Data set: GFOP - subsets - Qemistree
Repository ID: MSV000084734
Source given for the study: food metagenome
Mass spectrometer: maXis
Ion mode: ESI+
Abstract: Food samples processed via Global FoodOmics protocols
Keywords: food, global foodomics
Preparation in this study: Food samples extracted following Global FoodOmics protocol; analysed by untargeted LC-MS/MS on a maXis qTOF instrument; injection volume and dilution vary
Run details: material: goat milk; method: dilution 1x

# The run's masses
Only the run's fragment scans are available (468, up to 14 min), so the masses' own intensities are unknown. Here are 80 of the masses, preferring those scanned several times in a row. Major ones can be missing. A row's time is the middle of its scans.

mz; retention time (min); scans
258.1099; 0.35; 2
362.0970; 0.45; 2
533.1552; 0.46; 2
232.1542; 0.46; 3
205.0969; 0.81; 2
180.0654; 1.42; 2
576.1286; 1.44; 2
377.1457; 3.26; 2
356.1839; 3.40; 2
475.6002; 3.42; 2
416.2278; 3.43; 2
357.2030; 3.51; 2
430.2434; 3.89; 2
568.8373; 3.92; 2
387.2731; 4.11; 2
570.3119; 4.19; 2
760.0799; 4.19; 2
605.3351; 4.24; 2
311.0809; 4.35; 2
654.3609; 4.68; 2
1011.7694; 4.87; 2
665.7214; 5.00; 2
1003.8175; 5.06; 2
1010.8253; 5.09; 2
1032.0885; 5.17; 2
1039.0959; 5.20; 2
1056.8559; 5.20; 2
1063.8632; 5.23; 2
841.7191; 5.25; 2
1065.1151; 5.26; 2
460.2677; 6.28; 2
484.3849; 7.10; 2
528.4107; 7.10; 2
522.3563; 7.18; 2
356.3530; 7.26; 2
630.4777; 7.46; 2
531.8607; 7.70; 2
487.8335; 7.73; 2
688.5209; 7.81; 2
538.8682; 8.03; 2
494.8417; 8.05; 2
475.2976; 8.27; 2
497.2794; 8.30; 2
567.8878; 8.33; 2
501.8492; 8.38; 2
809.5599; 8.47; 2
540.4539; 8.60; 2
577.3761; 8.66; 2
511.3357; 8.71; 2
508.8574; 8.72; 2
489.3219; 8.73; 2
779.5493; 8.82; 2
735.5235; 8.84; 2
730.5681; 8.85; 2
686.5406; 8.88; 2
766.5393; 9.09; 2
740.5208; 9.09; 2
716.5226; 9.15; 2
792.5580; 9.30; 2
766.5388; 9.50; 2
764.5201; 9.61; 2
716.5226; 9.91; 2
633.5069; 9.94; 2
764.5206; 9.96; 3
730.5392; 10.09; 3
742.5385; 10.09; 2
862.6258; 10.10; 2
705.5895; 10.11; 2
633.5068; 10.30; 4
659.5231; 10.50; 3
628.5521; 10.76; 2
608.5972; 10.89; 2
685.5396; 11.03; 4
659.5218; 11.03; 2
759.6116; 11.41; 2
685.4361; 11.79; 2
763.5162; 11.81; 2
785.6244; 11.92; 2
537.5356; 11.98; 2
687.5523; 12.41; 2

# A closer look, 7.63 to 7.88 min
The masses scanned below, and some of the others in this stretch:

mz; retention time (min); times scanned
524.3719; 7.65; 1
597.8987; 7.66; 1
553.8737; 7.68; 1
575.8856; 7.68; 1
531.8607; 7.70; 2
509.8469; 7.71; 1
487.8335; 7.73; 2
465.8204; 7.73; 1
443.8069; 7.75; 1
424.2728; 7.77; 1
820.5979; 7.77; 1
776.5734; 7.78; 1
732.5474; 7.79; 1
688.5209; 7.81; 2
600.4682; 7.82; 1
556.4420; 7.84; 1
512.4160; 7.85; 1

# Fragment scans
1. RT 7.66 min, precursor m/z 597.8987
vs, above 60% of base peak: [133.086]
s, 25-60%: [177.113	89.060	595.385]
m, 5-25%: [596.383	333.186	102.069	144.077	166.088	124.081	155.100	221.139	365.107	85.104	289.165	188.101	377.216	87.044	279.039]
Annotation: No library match. Formula: undetermined. Fragments with one fitting formula: 89.060 C4H9O2+, 87.044 C4H7O2+. Possible markers: 89.060 (polyethylene glycol unit).

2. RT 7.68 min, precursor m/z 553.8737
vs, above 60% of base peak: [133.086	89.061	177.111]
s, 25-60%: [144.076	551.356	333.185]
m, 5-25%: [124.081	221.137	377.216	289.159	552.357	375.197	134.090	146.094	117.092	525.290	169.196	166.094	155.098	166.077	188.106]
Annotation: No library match. Formula: undetermined. Fragments with one fitting formula: 169.196 C12H25+, 133.086 C6H13O3+. Possible markers: 133.086 (polyethylene glycol unit).

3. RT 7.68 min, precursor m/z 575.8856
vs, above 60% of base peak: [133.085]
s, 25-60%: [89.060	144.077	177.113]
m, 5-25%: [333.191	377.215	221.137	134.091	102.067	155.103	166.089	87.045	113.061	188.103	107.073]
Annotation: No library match. Formula: undetermined. Fragments with one fitting formula: 144.077 C5H10N3O2+, 89.060 C4H9O2+. Possible markers: 89.060 (polyethylene glycol unit).

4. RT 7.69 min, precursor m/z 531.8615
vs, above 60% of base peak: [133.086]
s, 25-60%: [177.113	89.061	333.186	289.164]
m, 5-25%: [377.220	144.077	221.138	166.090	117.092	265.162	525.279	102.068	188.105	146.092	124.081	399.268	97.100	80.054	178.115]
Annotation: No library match. Formula: undetermined. Fragments with one fitting formula: 146.092 C5H12N3O2+, 144.077 C5H10N3O2+, 133.086 C6H13O3+. Possible markers: 133.086 (polyethylene glycol unit).

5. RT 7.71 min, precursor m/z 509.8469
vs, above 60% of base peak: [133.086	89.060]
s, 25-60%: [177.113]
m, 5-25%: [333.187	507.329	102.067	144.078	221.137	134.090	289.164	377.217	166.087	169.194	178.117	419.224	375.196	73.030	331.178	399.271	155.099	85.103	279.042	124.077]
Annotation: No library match. Formula: undetermined. Fragments with one fitting formula: 133.086 C6H13O3+, 89.060 C4H9O2+. Possible markers: 133.086 (polyethylene glycol unit), 89.060 (polyethylene glycol unit).

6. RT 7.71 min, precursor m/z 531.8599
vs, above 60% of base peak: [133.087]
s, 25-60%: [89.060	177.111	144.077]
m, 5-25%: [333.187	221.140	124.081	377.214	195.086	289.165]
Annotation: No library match. Formula: undetermined. Fragments with one fitting formula: 144.077 C5H10N3O2+, 133.087 C6H13O3+, 89.060 C4H9O2+. Possible markers: 133.087 (polyethylene glycol unit), 89.060 (polyethylene glycol unit).

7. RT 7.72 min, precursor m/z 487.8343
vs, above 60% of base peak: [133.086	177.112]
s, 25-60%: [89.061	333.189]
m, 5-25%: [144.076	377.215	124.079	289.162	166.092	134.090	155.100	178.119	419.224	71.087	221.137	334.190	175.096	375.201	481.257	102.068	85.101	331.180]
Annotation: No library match. Formula: undetermined. Fragments with one fitting formula: 144.076 C5H10N3O2+, 133.086 C6H13O3+, 85.101 C6H13+. Possible markers: 133.086 (polyethylene glycol unit).

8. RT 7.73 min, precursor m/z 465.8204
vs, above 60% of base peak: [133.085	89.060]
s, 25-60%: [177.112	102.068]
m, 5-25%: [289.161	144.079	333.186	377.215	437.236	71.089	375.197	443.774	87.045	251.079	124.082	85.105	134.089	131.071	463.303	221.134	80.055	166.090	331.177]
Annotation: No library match. Formula: undetermined. Fragments with one fitting formula: 89.060 C4H9O2+, 87.045 C4H7O2+. Possible markers: 89.060 (polyethylene glycol unit).

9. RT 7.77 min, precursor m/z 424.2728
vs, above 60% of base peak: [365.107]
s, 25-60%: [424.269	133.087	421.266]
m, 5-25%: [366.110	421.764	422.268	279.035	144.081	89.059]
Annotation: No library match. Formula: undetermined. Fragments with one fitting formula: 144.081 C10H10N+, 89.059 C4H9O2+.

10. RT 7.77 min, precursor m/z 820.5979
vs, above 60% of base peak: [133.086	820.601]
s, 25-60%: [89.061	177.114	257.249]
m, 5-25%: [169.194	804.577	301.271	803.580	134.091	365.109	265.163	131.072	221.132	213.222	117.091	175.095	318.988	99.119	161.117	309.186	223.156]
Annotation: Ion C40H86NO15+, likely [M+NH4]+ of C40H82O15; structure open. Class: Organooxygen compounds.
Chance of each structure for C40H82O15 [M+NH4]+:
- CCCCCCCCCCCCOCCOCCOCCOCCOCCOCCOCCOCCOCCOCCOCCOCCOCCOCCO 0.44
- not listed 0.56
Peaks:
- 820.601 C40H86NO15+ (precursor)
- 365.109 C14H21O11+
- 309.186 C21H25O2+
- 257.249 C16H33O2+
- 221.132 C17H17+
- 213.222 C14H29O+
- 169.194 C12H25+
- 161.117 C8H17O3+
- 133.086 C6H13O3+
- 117.091 C6H13O2+
- 89.061 C4H9O2+

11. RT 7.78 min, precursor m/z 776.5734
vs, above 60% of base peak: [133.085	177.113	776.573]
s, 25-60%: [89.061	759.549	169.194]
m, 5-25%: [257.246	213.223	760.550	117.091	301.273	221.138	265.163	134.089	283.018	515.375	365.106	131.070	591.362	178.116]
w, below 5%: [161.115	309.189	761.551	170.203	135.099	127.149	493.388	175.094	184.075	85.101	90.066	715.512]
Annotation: [M+NH4]+ of C38H78O14; a weak lead is CCCCCCCCCCCCOCCOCCOCCOCCOCCOCCOCCOCCOCCOCCOCCOCCOCCO or something close to it.
Chance of each structure for C38H78O14 [M+NH4]+:
- CCCCCCCCCCCCOCCOCCOCCOCCOCCOCCOCCOCCOCCOCCOCCOCCOCCO 0.37
- not listed 0.63
Peaks:
- 776.573 C38H82NO14+ (precursor)
- 759.549 C38H79O14+ (NH3 lost)
- 301.273 C18H37O3+
- 257.246 C16H33O2+
- 221.138 C10H21O5+
- 177.113 C8H17O4+
- 169.194 C12H25+
- 133.085 C6H13O3+
- 131.070 C6H11O3+
- 117.091 C6H13O2+
- 89.061 C4H9O2+

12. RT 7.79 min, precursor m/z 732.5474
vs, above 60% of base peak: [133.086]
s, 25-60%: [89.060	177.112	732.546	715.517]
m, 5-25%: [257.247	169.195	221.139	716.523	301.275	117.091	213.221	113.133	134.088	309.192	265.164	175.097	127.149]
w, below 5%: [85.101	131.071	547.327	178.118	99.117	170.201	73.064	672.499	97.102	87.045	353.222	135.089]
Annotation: [M+NH4]+ of C36H74O13; a weak lead is CCCCCCCCCCCCOCCOCCOCCOCCOCCOCCOCCOCCOCCOCCOCCOCCO or something close to it.
Chance of each structure for C36H74O13 [M+NH4]+:
- CCCCCCCCCCCCOCCOCCOCCOCCOCCOCCOCCOCCOCCOCCOCCOCCO 0.42
- not listed 0.58
Peaks:
- 732.546 C36H78NO13+ (precursor)
- 309.192 C14H29O7+
- 301.275 C21H35N+•
- 265.164 C12H25O6+
- 257.247 C16H33O2+
- 221.139 C10H21O5+
- 213.221 C14H29O+
- 177.112 C8H17O4+
- 175.097 C8H15O4+
- 169.195 C12H25+
- 133.086 C6H13O3+
- 131.071 C6H11O3+
- 127.149 C9H19+
- 117.091 C6H13O2+
- 113.133 C8H17+
- 89.060 C4H9O2+
- 85.101 C6H13+

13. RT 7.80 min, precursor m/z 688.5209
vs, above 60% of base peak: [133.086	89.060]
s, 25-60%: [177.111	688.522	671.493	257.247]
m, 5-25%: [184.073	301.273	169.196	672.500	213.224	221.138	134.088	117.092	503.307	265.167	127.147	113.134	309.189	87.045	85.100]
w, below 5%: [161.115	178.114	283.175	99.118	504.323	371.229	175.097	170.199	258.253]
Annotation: Ion C34H74NO12+, likely [M+NH4]+ of C34H70O12; structure open. Class: Organooxygen compounds.
Chance of each structure for C34H70O12 [M+NH4]+:
- CCCCCCCCCCCCOCCOCCOCCOCCOCCOCCOCCOCCOCCOCCOCCO 0.48
- not listed 0.52
Peaks:
- 688.522 C34H74NO12+ (precursor)
- 671.493 C34H71O12+ (NH3 lost)
- 503.307 C22H47O12+
- 301.273 C18H37O3+
- 283.175 C12H27O7+
- 257.247 C16H33O2+
- 221.138 C10H21O5+
- 169.196 C12H25+
- 133.086 C6H13O3+
- 127.147 C9H19+
- 117.092 C6H13O2+
- 99.118 C7H15+
- 89.060 C4H9O2+
- 87.045 C4H7O2+
- 85.100 C6H13+

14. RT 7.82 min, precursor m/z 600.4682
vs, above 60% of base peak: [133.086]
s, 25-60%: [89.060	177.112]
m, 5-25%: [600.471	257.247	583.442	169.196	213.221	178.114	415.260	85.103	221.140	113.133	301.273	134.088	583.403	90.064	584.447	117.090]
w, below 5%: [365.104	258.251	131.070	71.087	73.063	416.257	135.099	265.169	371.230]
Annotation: C30H62O10, [M+NH4]+: Polidocanol or an isomer (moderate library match). CCCCCCCCCCCCOCCOCCOCCOCCOCCOCCOCCOCCOCCO Chain isomers are possible.
Peaks:
- 600.471 C30H66NO10+ (precursor)
- 583.442 C30H63O10+ (NH3 lost)
- 301.273 C18H37O3+
- 257.247 C16H33O2+
- 213.221 C14H29O+
- 177.112 C8H17O4+
- 169.196 C12H25+
- 133.086 C6H13O3+
- 131.070 C6H11O3+
- 117.090 C6H13O2+
- 113.133 C8H17+
- 89.060 C4H9O2+

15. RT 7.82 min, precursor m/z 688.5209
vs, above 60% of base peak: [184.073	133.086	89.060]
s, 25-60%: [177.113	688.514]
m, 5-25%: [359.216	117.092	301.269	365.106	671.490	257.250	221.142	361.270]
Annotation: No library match. Formula: undetermined. Fragments with one fitting formula: 133.086 C6H13O3+, 89.060 C4H9O2+. Possible markers: 133.086 (polyethylene glycol unit), 89.060 (polyethylene glycol unit).

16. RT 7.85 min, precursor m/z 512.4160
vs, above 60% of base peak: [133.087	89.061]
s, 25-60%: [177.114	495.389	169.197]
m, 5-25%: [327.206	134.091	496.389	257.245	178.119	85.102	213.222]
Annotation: The ion is C26H58NO8+. This scan alone may not settle the call.

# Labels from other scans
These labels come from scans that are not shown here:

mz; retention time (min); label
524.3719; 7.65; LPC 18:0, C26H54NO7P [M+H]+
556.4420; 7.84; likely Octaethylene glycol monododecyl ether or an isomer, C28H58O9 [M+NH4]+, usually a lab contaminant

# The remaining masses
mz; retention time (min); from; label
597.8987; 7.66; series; likely a PEG-type polymer or detergent, one of a series with steps of C2H4O
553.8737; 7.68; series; likely a PEG-type polymer or detergent, one of a series with steps of C2H4O
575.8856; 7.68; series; likely a PEG-type polymer or detergent, one of a series with steps of C2H4O
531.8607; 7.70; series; likely a PEG-type polymer or detergent, one of a series with steps of C2H4O
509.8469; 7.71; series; likely a PEG-type polymer or detergent, one of a series with steps of C2H4O
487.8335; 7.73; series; likely a PEG-type polymer or detergent, one of a series with steps of C2H4O
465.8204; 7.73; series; likely a PEG-type polymer or detergent, one of a series with steps of C2H4O
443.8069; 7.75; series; likely a PEG-type polymer or detergent, one of a series with steps of C2H4O
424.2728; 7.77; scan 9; unknown
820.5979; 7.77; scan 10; probably C40H82O15 [M+NH4]+
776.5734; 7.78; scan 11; tentatively CCCCCCCCCCCCOCCOCCOCCOCCOCCOCCOCCOCCOCCOCCOCCOCCOCCO or an isomer, C38H78O14 [M+NH4]+, usually a lab contaminant
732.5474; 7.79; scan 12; tentatively CCCCCCCCCCCCOCCOCCOCCOCCOCCOCCOCCOCCOCCOCCOCCOCCO or an isomer, C36H74O13 [M+NH4]+, usually a lab contaminant
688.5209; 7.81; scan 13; probably C34H70O12 [M+NH4]+
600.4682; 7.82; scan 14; tentatively Polidocanol or an isomer, C30H62O10 [M+NH4]+, usually a lab contaminant
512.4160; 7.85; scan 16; probably C26H58NO8+